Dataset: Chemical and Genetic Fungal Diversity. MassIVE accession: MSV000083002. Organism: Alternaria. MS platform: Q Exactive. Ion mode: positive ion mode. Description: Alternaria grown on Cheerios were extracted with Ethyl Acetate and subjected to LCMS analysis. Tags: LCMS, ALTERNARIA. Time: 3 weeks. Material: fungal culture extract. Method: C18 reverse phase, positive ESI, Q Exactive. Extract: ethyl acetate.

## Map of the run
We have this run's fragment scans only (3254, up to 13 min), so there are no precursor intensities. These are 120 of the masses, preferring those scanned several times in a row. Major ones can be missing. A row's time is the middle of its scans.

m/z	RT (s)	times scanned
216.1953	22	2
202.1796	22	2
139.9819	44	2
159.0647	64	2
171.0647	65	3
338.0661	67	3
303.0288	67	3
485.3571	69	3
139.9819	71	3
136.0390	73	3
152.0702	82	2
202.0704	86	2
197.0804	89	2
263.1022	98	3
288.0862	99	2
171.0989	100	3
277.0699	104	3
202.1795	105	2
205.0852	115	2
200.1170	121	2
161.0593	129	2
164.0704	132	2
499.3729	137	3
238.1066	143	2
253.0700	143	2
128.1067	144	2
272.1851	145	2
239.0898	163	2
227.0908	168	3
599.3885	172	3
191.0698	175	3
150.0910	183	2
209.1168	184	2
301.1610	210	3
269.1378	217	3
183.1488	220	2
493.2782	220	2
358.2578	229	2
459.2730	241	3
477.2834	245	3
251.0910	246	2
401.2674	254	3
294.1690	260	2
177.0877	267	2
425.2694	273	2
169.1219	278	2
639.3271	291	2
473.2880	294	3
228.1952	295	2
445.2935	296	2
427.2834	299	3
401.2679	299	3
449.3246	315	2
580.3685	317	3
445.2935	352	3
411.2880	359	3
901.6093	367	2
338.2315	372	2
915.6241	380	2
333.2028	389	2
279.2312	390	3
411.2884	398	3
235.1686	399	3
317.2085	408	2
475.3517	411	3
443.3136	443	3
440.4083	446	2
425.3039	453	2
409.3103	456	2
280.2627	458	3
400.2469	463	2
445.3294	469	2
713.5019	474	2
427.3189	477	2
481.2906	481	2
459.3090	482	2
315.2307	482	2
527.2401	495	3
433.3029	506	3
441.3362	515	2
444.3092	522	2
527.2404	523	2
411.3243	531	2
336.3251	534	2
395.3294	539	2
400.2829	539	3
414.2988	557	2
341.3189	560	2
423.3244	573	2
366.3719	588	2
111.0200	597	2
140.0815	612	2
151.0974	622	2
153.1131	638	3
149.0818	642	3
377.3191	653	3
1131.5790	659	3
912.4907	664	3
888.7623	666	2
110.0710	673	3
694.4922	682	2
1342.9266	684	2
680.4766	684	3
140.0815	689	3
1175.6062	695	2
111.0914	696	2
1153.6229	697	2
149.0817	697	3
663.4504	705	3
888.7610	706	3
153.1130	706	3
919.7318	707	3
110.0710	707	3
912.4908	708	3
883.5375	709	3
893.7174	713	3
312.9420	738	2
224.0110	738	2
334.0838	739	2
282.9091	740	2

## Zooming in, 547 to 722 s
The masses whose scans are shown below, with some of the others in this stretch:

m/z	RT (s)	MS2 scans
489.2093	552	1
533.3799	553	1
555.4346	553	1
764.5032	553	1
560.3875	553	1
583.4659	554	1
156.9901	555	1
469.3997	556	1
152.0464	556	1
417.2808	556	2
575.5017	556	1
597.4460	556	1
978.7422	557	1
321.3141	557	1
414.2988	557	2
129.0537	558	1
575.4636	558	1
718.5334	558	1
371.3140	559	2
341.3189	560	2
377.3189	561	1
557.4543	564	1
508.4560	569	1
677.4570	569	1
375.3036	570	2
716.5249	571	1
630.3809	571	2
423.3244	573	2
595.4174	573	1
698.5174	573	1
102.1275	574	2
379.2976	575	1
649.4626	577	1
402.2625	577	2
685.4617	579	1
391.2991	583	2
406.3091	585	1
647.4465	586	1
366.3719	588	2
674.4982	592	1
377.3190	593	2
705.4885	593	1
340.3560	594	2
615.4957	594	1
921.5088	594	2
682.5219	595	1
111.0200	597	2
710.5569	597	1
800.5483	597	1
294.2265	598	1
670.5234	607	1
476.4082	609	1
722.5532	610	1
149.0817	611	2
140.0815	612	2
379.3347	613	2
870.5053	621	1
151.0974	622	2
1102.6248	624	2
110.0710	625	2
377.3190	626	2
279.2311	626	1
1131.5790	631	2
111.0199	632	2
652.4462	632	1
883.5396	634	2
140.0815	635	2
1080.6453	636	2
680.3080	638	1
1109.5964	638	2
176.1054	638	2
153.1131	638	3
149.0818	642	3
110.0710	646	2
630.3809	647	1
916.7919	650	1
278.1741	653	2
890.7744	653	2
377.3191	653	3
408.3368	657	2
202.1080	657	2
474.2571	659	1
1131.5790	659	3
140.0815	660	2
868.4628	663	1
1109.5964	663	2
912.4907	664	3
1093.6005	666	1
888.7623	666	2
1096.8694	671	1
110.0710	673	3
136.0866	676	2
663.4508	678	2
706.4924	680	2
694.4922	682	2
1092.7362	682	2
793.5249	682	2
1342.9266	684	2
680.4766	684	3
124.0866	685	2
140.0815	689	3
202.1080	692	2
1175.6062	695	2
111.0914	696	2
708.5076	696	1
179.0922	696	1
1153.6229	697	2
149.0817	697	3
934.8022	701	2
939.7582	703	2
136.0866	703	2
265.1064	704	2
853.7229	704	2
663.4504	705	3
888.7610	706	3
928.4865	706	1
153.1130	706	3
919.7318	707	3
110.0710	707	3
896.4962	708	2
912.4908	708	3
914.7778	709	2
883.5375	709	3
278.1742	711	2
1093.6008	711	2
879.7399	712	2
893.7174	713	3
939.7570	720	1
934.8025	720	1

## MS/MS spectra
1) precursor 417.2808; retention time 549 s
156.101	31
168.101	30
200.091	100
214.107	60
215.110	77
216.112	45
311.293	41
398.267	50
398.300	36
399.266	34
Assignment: C25H38NO4+; most likely C25H37NO4 as [M+H]+. No structure assigned. The selected precursor is its M+1 isotope peak. Estimated probability 0.79.

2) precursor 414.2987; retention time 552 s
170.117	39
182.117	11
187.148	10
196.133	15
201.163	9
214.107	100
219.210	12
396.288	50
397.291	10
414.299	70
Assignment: C26H40NO3+; most likely C26H39NO3 as [M+H]+. No structure assigned. Estimated probability 0.99.
Peak formulas, by exact mass: 170.117 = C9H16NO2+ | 182.117 = C10H16NO2+ | 187.148 = C14H19+ | 196.133 = C11H18NO2+ | 201.163 = C15H21+ | 219.210 = C16H27+ | 396.288 = C26H38NO2+ (loss of H2O) | 414.299 = precursor
Structure candidates for C26H39NO3 [M+H]+, most likely first: 28% CC=C(C)C1C=CC2CC(C)CC(C)C2C1C(O)=C1C(=O)C(C(C)CC)N(C)C1=O | 17% Trichobotrysin E, CC=C(C)C1C(C)=CC2CCCC(C)C2C1C(O)=C1C(=O)C(C(C)CC)N(C)C1=O | 55% other

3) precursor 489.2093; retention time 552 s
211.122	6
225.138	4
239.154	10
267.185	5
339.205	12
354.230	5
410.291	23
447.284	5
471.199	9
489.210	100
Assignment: Ion formula probably C26H38BrN2O2+. Estimated probability 0.56.
Peak formulas, by exact mass: 211.122 = C14H15N2+ | 225.138 = C15H17N2+ | 239.154 = C16H19N2+ | 267.185 = C18H23N2+ | 339.205 = C21H27N2O2+ | 354.230 = C22H30N2O2+• | 410.291 = C26H38N2O2+• | 471.199 = C26H36BrN2O+ (loss of H2O) | 489.210 = precursor

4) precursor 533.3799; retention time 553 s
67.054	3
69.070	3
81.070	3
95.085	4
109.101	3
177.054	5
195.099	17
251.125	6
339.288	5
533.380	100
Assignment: Ion formula probably C30H54NaO6+.
Peak formulas, by exact mass: 67.054 = C5H7+ | 69.070 = C5H9+ | 81.070 = C6H9+ | 95.085 = C7H11+ | 109.101 = C8H13+ | 177.054 = C10H9O3+ | 195.099 = C9H16NaO3+ | 251.125 = C12H20NaO4+ | 339.288 = C21H39O3+ | 533.380 = precursor

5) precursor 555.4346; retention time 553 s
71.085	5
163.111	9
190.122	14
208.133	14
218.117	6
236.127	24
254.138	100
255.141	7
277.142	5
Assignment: Ion formula probably C31H59N2O6+. Estimated probability 0.57.
Peak formulas, by exact mass: 71.085 = C5H11+ | 163.111 = C11H15O+ | 190.122 = C12H16NO+ | 208.133 = C12H18NO2+ | 218.117 = C13H16NO2+ | 236.127 = C13H18NO3+ | 254.138 = C13H20NO4+ | 277.142 = C16H21O4+

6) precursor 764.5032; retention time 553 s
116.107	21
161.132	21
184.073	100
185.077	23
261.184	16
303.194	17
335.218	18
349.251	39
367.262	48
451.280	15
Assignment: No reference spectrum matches. No confident formula. By mass alone: 161.132 C12H17+, 116.107 C6H14NO+.

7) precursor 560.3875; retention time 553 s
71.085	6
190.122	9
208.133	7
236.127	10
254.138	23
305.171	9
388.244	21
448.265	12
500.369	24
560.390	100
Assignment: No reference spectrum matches. No confident formula. By mass alone: 71.085 C5H11+.

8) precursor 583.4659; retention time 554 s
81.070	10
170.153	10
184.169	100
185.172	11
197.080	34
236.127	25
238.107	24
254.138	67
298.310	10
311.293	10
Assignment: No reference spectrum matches. Candidate ion formulas, none certain: C33H63N2O6+ 0.68. The first would be C33H59NO6 as [M+NH4]+. Under C33H63N2O6+: peaks explained: 311.293 C20H39O2+, 298.310 C19H40NO+, 254.138 C13H20NO4+, 238.107 C12H16NO4+, 236.127 C13H18NO3+, 197.080 C10H13O4+, 184.169 C11H22NO+, 170.153 C10H20NO+, 81.070 C6H9+.

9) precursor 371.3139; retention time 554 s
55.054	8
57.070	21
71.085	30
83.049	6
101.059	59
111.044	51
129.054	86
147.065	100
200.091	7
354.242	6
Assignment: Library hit: Di(2-ethylhexyl) adipate; C22H42O4; [M+H]+; CCCCC(CC)COC(=O)CCCCC(=O)OCC(CC)CCCC. Belongs to Lipids and lipid-like molecules / Fatty Acyls.
Peak formulas, by exact mass: 55.054 = C4H7+ | 57.070 = C4H9+ from *CCCC | 71.085 = C5H11+ | 83.049 = C5H7O+ | 101.059 = C5H9O2+ | 111.044 = C6H7O2+ | 129.054 = C6H9O3+ | 147.065 = C6H11O4+

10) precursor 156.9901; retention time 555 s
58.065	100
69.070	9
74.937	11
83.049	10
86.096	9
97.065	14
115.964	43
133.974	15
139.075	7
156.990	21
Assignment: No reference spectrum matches. No confident formula.

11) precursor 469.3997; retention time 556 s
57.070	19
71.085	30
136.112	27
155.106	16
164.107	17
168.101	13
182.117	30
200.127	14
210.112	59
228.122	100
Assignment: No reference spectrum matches. Candidate ion formulas, none certain: C27H53N2O4+ 0.42. By mass alone: 164.107 C10H14NO+, 155.106 C9H15O2+, 136.112 C9H14N+, 71.085 C5H11+, 57.070 C4H9+.

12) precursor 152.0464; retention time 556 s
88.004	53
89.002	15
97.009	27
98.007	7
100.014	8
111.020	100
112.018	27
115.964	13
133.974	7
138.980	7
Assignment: Ion formula probably C6H11KNO+. Another ion of the same compound would help confirm this. Much of the strong signal is not assigned to this ion.

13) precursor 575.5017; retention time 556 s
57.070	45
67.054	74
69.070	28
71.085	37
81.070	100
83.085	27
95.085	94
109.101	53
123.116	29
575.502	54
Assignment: The ion is C37H67O4+. Estimated probability 1.00. Class: Glycerolipids.
Peak formulas, by exact mass: 57.070 = C4H9+ | 67.054 = C5H7+ | 69.070 = C5H9+ | 71.085 = C5H11+ | 81.070 = C6H9+ | 83.085 = C6H11+ | 95.085 = C7H11+ | 109.101 = C8H13+ | 123.116 = C9H15+ | 575.502 = precursor

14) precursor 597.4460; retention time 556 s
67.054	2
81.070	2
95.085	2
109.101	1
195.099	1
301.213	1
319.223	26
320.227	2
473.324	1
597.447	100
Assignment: Ion formula probably C36H62NaO5+. Estimated probability 0.66.
Peak formulas, by exact mass: 67.054 = C5H7+ | 81.070 = C6H9+ | 95.085 = C7H11+ | 109.101 = C8H13+ | 195.099 = C9H16NaO3+ | 301.213 = C18H30NaO2+ | 319.223 = C18H32NaO3+ | 597.447 = precursor
Structure candidates for C36H62O5 [M+Na]+, most likely first: 9% CCC=CCC=CCC(O)CCCCCCCCC(=O)OC(CC=CCC=CCC)CCCCCCCCC(=O)O | 7% CCCCCC1OC1CC=CCCCCCCCC(=O)OC(=O)CCCCCCCC=CCC1OC1CCCCC (in silico) | 3% CCC=CCCC(O)CC=CCCCCCCCC(=O)OC(CC=CCCCCCCCC(=O)O)CCC=CCC | 81% other

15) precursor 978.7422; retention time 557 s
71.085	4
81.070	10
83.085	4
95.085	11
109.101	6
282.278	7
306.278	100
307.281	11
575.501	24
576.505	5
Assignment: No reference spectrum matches. No confident formula. By mass alone: 109.101 C8H13+, 95.085 C7H11+, 81.070 C6H9+.

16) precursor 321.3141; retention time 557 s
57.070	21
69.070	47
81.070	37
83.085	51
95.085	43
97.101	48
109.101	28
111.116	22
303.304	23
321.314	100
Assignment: The ion is C22H41O+. Estimated probability 1.00. Class: Fatty Acyls.
Peak formulas, by exact mass: 57.070 = C4H9+ | 69.070 = C5H9+ | 81.070 = C6H9+ | 83.085 = C6H11+ | 95.085 = C7H11+ | 97.101 = C7H13+ | 109.101 = C8H13+ | 111.116 = C8H15+ | 303.304 = C22H39+ (loss of H2O) | 321.314 = precursor

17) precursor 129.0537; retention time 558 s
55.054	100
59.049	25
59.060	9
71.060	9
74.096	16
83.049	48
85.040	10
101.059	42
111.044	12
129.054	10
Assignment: C6H9O3+; most likely C6H8O3 as [M+H]+. No structure assigned. Estimated probability 0.79. Class: Lactones.
Peak formulas, by exact mass: 55.054 = C4H7+ (loss of C2H2O3) | 59.049 = C3H7O+ (loss of C3H2O2) | 83.049 = C5H7O+ (loss of CH2O2) | 101.059 = C5H9O2+ (loss of CO) | 111.044 = C6H7O2+ (loss of H2O) | 129.054 = precursor
Structure candidates for C6H8O3 [M+H]+, most likely first: 14% Oxepane-2,7-dione, O=C1CCCCC(=O)O1 | 86% other

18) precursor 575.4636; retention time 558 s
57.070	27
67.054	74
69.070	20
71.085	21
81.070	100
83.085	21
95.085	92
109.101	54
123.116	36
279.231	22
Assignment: Ion formula probably C36H63O5+.
Peak formulas, by exact mass: 57.070 = C4H9+ | 67.054 = C5H7+ | 69.070 = C5H9+ | 71.085 = C5H11+ | 81.070 = C6H9+ | 83.085 = C6H11+ | 95.085 = C7H11+ | 109.101 = C8H13+ | 123.116 = C9H15+ | 279.231 = C18H31O2+

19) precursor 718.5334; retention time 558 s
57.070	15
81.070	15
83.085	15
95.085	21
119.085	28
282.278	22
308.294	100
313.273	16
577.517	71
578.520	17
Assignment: Fragments are those of a phosphatidylethanolamine. Mass fits PE 34:1, C39H76NO8P, as [M+H]+.
Peak formulas, by exact mass: 57.070 = C4H9+ | 81.070 = C6H9+ | 83.085 = C6H11+ | 95.085 = C7H11+ | 119.085 = C9H11+ | 282.278 = C18H36NO+ | 308.294 = C20H38NO+ | 313.273 = C19H37O3+ | 577.517 = C37H69O4+

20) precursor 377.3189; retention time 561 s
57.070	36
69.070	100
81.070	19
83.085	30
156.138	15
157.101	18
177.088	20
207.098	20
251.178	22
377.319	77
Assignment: The ion is C28H41+. Estimated probability 1.00. Class: Steroids and steroid derivatives.
Peak formulas, by exact mass: 57.070 = C4H9+ | 69.070 = C5H9+ | 81.070 = C6H9+ | 83.085 = C6H11+ | 157.101 = C12H13+ | 251.178 = C19H23+ | 377.319 = precursor

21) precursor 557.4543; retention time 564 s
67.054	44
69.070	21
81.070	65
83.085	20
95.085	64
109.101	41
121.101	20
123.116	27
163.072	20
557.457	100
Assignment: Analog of DG 36:6; mass difference -56.0262, -C3H4O. Likely C36H60O4, observed as [M+H]+. The link is tentative.
Peak formulas, by exact mass: 67.054 = C5H7+ | 69.070 = C5H9+ | 81.070 = C6H9+ | 83.085 = C6H11+ | 95.085 = C7H11+ | 109.101 = C8H13+ | 121.101 = C9H13+ | 123.116 = C9H15+ | 557.457 = precursor

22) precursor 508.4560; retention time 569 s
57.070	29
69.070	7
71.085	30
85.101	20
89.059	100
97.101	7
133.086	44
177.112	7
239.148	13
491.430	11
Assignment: C28H62NO6+; most likely C28H58O6 as [M+NH4]+. No structure assigned. Estimated probability 0.92. Class: Organooxygen compounds.
Peak formulas, by exact mass: 57.070 = C4H9+ | 69.070 = C5H9+ | 71.085 = C5H11+ | 85.101 = C6H13+ | 97.101 = C7H13+ | 239.148 = C10H23O6+ | 491.430 = C28H59O6+ (loss of NH3)
Structure candidates for C28H58O6 [M+NH4]+, most likely first: 49% 2-[2-[2-[2-(2-octadecoxyethoxy)ethoxy]ethoxy]ethoxy]ethanol, CCCCCCCCCCCCCCCCCCOCCOCCOCCOCCOCCO | 51% other

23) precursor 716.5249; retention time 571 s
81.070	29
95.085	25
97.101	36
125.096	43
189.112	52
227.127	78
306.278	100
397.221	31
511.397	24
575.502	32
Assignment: The ion is C39H74NO10+. Estimated probability 0.99. Class: Glycerolipids.
Peak formulas, by exact mass: 81.070 = C6H9+ | 95.085 = C7H11+ | 97.101 = C7H13+ | 125.096 = C8H13O+ | 189.112 = C9H17O4+ | 227.127 = C12H19O4+ | 306.278 = C20H36NO+ | 511.397 = C30H55O6+ | 575.502 = C37H67O4+

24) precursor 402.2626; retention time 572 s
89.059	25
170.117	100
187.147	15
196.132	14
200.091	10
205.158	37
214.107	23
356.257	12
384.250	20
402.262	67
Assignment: C24H36NO4+; most likely C24H35NO4 as [M+H]+. No structure assigned. Estimated probability 0.94.
Peak formulas, by exact mass: 170.117 = C9H16NO2+ | 187.147 = C14H19+ | 196.132 = C11H18NO2+ | 200.091 = C9H14NO4+ | 205.158 = C14H21O+ | 214.107 = C10H16NO4+ | 356.257 = C23H34NO2+ (loss of CH2O2) | 402.262 = precursor

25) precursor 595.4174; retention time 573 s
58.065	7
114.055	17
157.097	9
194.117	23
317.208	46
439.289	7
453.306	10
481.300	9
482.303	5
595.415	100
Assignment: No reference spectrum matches. Candidate ion formulas, none certain: C30H55N6O6+ 0.27. By mass alone: 157.097 C7H13N2O2+, 114.055 C5H8NO2+, 58.065 C3H8N+.

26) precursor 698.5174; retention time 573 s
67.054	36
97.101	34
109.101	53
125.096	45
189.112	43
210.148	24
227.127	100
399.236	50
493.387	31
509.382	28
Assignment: The ion is C39H72NO9+. Estimated probability 0.98. Class: Glycerolipids.
Peak formulas, by exact mass: 67.054 = C5H7+ | 97.101 = C7H13+ | 109.101 = C8H13+ | 125.096 = C8H13O+ | 189.112 = C9H17O4+ | 210.148 = C12H20NO2+ | 227.127 = C12H19O4+ | 399.236 = C21H35O7+ | 493.387 = C30H53O5+ | 509.382 = C30H53O6+

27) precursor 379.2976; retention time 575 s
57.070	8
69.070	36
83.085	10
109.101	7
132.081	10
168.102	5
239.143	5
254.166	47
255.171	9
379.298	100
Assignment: The ion is C27H39O+. Estimated probability 0.93.
Peak formulas, by exact mass: 57.070 = C4H9+ | 69.070 = C5H9+ | 83.085 = C6H11+ | 109.101 = C8H13+ | 239.143 = C17H19O+ | 254.166 = C18H22O+• | 379.298 = precursor
Structure candidates for C27H38O [M+H]+, most likely first: 10% CC(C)C(C)C=CC(C)C1CCC2=C3C=CC4=CC(=O)CCC4C3CCC21C (in silico) | 90% other

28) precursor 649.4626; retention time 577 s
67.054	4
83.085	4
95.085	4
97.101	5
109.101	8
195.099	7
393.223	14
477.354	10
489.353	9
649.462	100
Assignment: C36H66NaO8+; most likely C36H66O8 as [M+Na]+. No structure assigned. Estimated probability 0.95.
Peak formulas, by exact mass: 67.054 = C5H7+ | 83.085 = C6H11+ | 95.085 = C7H11+ | 97.101 = C7H13+ | 109.101 = C8H13+ | 195.099 = C9H16NaO3+ | 393.223 = C20H34NaO6+ | 477.354 = C27H50NaO5+ | 489.353 = C28H50NaO5+ | 649.462 = precursor

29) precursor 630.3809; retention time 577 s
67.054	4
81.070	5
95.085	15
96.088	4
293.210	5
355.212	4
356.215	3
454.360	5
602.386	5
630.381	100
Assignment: C31H53N5NaO7+; most likely C31H53N5O7 as [M+Na]+. No structure assigned. Estimated probability 0.90. Class: Peptidomimetics. Another ion of the same compound would help confirm this.
Peak formulas, by exact mass: 67.054 = C5H7+ | 81.070 = C6H9+ | 95.085 = C7H11+ | 293.210 = C18H29O3+ | 356.215 = C15H31N3NaO5+ | 602.386 = C30H53N5NaO6+ (loss of CO) | 630.381 = precursor

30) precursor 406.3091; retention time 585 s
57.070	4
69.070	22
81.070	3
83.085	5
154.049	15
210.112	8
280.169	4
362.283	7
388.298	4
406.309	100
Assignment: Ion formula probably C28H40NO+. Another ion of the same compound would help confirm this. Estimated probability 0.72.
Peak formulas, by exact mass: 57.070 = C4H9+ | 69.070 = C5H9+ | 81.070 = C6H9+ | 83.085 = C6H11+ | 280.169 = C19H22NO+ | 362.283 = C26H36N+ (loss of C2H4O) | 388.298 = C28H38N+ (loss of H2O) | 406.309 = precursor

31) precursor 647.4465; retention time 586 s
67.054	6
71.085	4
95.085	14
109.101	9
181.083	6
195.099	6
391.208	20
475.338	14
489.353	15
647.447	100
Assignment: Ion formula probably C36H64NaO8+.
Peak formulas, by exact mass: 67.054 = C5H7+ | 71.085 = C5H11+ | 95.085 = C7H11+ | 109.101 = C8H13+ | 181.083 = C8H14NaO3+ | 195.099 = C9H16NaO3+ | 391.208 = C20H32NaO6+ | 475.338 = C27H48NaO5+ | 489.353 = C28H50NaO5+ | 647.447 = precursor

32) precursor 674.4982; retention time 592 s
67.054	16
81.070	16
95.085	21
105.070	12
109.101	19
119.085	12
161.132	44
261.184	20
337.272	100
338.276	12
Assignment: Formula C40H64O7 ([M+NH4]+), rings plus double bonds: 9. No structure assigned.
Peak formulas, by exact mass: 67.054 = C5H7+ | 81.070 = C6H9+ | 95.085 = C7H11+ | 105.070 = C8H9+ | 109.101 = C8H13+ | 119.085 = C9H11+ | 161.132 = C12H17+ | 261.184 = C17H25O2+ | 337.272 = C21H37O3+

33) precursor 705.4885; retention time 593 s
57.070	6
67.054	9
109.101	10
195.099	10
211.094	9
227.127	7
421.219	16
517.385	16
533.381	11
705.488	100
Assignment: Ion formula probably C39H70NaO9+. Another ion of the same compound would help confirm this. Estimated probability 0.66.
Peak formulas, by exact mass: 57.070 = C4H9+ | 67.054 = C5H7+ | 109.101 = C8H13+ | 195.099 = C9H16NaO3+ | 211.094 = C9H16NaO4+ | 227.127 = C12H19O4+ | 421.219 = C21H34NaO7+ | 705.488 = precursor

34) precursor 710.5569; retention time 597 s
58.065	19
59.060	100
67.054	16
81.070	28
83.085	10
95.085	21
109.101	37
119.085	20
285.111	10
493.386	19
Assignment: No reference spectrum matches. No confident formula. By mass alone: 119.085 C9H11+, 109.101 C8H13+, 95.085 C7H11+, 83.085 C6H11+, 81.070 C6H9+, 67.054 C5H7+, 59.060 C2H7N2+, 58.065 C3H8N+.

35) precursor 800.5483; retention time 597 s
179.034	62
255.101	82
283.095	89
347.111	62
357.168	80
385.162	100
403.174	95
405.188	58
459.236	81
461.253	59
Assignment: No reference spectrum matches. No confident formula.

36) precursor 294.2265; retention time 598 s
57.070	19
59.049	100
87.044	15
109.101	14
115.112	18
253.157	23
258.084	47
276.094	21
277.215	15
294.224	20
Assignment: C14H32NO5+; most likely C14H28O5 as [M+NH4]+. No structure assigned. Estimated probability 0.80.
Peak formulas, by exact mass: 57.070 = C4H9+ | 59.049 = C3H7O+ | 87.044 = C4H7O2+ | 109.101 = C8H13+ | 115.112 = C7H15O+ | 294.224 = precursor

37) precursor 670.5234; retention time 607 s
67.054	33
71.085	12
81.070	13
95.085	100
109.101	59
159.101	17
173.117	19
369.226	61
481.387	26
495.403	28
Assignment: C38H72NO8+; most likely C38H68O8 as [M+NH4]+. No structure assigned. Estimated probability 0.99.
Peak formulas, by exact mass: 67.054 = C5H7+ | 71.085 = C5H11+ | 81.070 = C6H9+ | 95.085 = C7H11+ | 109.101 = C8H13+ | 159.101 = C8H15O3+ | 173.117 = C9H17O3+ | 369.226 = C20H33O6+ | 481.387 = C29H53O5+ | 495.403 = C30H55O5+

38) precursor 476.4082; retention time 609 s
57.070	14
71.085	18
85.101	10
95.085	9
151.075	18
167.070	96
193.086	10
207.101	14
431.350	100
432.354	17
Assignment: Level 4: C30H53NO3 | [M+H]+.
Peak formulas, by exact mass: 57.070 = C4H9+ | 71.085 = C5H11+ | 85.101 = C6H13+ | 95.085 = C7H11+ | 151.075 = C9H11O2+ | 167.070 = C9H11O3+ | 193.086 = C11H13O3+ | 207.101 = C12H15O3+ | 431.350 = C28H47O3+ (loss of C2H7N)

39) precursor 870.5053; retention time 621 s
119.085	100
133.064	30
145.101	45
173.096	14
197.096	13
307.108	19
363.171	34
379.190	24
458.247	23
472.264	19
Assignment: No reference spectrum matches. No confident formula. By mass alone: 145.101 C11H13+, 119.085 C9H11+.

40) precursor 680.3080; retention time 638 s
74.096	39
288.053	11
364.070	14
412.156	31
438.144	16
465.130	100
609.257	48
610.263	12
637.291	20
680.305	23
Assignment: Formula C36H38FN9O4 ([M+H]+), rings plus double bonds: 22. No structure assigned.
Peak formulas, by exact mass: 74.096 = C4H12N+ | 465.130 = C25H17N6O4+ | 610.263 = C35H32N9O2+ | 680.305 = precursor

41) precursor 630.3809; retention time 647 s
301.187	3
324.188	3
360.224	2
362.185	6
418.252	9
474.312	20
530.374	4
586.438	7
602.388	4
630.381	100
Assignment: C31H53N5NaO7+; most likely C31H53N5O7 as [M+Na]+. No structure assigned. Estimated probability 0.93. Class: Peptidomimetics.
Peak formulas, by exact mass: 418.252 = C17H37N3NaO7+ | 602.388 = C30H53N5NaO6+ (loss of CO) | 630.381 = precursor

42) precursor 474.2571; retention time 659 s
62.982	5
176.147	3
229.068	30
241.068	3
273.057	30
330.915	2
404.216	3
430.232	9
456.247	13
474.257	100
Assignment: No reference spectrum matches. No confident formula. Mass differences fit H2O to 456.247.

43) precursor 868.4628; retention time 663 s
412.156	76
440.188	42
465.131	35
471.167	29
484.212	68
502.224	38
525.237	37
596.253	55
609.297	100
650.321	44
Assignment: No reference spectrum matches. No confident formula.

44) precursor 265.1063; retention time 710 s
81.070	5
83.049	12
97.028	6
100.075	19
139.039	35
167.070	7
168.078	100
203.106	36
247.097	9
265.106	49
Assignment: [M+H]+ of C14H16O5; a weak lead is COc1cc(C(C)C2OC(=O)C=C2C)oc(=O)c1C or something close to it. Estimated probability 0.51.
Peak formulas, by exact mass: 81.070 = C6H9+ | 83.049 = C5H7O+ | 97.028 = C5H5O2+ | 139.039 = C7H7O3+ | 167.070 = C9H11O3+ (loss of C5H6O2) | 168.078 = C9H12O3+• | 203.106 = C13H15O2+ (loss of CH2O3) | 265.106 = precursor
Structure candidates for C14H16O5 [M+H]+, most likely first: 31% COc1cc(C(C)C2OC(=O)C=C2C)oc(=O)c1C | 69% other

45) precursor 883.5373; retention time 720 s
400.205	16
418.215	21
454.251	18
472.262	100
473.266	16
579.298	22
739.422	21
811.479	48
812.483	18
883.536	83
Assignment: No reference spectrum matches. No confident formula.

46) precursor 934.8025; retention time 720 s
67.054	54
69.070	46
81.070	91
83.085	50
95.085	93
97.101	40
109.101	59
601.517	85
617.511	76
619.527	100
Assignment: Ion formula probably C57H108NO8+. Another ion of the same compound would help confirm this. Estimated probability 0.62.
Peak formulas, by exact mass: 67.054 = C5H7+ | 69.070 = C5H9+ | 81.070 = C6H9+ | 83.085 = C6H11+ | 95.085 = C7H11+ | 97.101 = C7H13+ | 109.101 = C8H13+ | 601.517 = C39H69O4+ | 617.511 = C39H69O5+ | 619.527 = C39H71O5+

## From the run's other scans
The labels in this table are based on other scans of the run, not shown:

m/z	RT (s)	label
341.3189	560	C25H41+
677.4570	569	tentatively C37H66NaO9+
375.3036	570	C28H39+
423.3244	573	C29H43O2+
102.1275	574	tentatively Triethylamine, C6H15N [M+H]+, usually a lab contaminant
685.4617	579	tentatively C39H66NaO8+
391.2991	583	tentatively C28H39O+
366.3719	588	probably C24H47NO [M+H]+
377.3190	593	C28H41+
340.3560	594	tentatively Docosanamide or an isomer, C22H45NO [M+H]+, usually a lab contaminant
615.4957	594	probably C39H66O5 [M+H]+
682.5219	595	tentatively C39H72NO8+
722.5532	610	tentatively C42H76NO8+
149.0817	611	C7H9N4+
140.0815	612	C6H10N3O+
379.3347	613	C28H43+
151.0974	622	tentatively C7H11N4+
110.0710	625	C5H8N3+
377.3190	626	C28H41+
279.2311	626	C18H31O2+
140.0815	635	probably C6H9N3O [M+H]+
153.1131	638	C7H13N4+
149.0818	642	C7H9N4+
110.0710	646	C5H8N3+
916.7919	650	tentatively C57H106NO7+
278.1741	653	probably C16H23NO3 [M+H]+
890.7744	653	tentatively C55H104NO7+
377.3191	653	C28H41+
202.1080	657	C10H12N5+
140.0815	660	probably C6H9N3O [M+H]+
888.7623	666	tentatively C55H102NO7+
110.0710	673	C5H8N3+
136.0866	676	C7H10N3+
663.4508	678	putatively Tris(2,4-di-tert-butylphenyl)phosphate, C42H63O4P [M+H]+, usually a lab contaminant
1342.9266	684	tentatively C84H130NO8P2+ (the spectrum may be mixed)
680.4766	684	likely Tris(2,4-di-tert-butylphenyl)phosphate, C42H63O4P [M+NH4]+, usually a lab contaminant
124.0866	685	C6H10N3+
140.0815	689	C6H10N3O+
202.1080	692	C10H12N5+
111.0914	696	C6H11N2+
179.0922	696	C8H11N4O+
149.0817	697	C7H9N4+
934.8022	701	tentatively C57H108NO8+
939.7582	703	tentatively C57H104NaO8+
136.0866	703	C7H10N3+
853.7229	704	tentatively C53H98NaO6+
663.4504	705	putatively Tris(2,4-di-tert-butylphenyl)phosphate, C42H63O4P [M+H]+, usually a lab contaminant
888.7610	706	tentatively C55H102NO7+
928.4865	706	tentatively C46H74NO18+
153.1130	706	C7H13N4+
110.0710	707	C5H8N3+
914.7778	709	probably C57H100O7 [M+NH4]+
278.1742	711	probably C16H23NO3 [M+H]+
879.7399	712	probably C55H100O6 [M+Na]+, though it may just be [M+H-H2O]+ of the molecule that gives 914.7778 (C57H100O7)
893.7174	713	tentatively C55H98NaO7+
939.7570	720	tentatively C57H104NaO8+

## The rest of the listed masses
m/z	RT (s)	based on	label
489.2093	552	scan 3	tentatively C26H38BrN2O2+
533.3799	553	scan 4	tentatively C30H54NaO6+
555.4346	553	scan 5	tentatively C31H59N2O6+
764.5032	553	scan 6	unknown
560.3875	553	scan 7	unknown
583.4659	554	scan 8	unknown
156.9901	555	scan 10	unknown
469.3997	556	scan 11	unknown
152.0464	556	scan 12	tentatively C6H11KNO+ (the spectrum may be mixed)
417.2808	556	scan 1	perhaps an isotope peak of C25H38NO4+
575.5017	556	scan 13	C37H67O4+
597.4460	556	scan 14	tentatively C36H62NaO5+
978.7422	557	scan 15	unknown
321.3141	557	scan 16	C22H41O+
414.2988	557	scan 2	probably C26H39NO3 [M+H]+
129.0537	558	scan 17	probably C6H8O3 [M+H]+
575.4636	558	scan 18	tentatively C36H63O5+
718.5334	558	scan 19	PE 34:1, C39H76NO8P [M+H]+
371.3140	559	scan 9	putatively Di(2-ethylhexyl) adipate, C22H42O4 [M+H]+, usually a lab contaminant
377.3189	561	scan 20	C28H41+
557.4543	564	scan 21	probably C36H60O4 [M+H]+
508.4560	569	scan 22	probably C28H58O6 [M+NH4]+
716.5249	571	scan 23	C39H74NO10+
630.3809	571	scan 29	probably C31H53N5O7 [M+Na]+
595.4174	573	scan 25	unknown
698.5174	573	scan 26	C39H72NO9+
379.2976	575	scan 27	C27H39O+
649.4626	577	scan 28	probably C36H66O8 [M+Na]+
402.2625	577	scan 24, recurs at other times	probably C24H35NO4 [M+H]+ (perhaps background, or a peak's tail)
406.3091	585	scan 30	tentatively C28H40NO+
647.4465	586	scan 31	tentatively C36H64NaO8+
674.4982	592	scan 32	probably C40H64O7 [M+NH4]+
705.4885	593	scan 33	tentatively C39H70NaO9+
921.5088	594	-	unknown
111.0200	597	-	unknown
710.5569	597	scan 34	unknown
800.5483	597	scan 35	unknown
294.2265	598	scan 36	probably C14H28O5 [M+NH4]+
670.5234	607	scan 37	probably C38H68O8 [M+NH4]+
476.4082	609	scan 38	probably C30H53NO3 [M+H]+
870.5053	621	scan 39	unknown
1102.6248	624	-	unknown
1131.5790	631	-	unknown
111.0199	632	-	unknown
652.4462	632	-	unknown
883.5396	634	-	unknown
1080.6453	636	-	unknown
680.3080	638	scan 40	probably C36H38FN9O4 [M+H]+
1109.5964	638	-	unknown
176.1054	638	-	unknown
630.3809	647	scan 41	probably C31H53N5O7 [M+Na]+
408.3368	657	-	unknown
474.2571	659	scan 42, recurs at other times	unknown (perhaps background, or a peak's tail)
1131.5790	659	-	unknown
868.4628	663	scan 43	unknown
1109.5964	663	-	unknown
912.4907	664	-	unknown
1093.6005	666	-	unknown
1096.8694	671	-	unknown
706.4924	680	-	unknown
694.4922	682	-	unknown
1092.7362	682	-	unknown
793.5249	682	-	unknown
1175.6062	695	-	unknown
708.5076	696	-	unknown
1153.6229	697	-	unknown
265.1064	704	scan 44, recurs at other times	tentatively COc1cc(C(C)C2OC(=O)C=C2C)oc(=O)c1C or an isomer, C14H16O5 [M+H]+ (perhaps background, or a peak's tail)
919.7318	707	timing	probably [M+Na]+ of the molecule that gives 914.7778 (C57H100O7)
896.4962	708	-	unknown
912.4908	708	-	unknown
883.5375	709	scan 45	unknown
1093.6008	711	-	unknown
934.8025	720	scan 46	tentatively C57H108NO8+

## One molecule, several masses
- At 709 s, 2 masses probably come from one molecule, C57H100O7: 914.7778 [M+NH4]+ and 919.7318 [M+Na]+.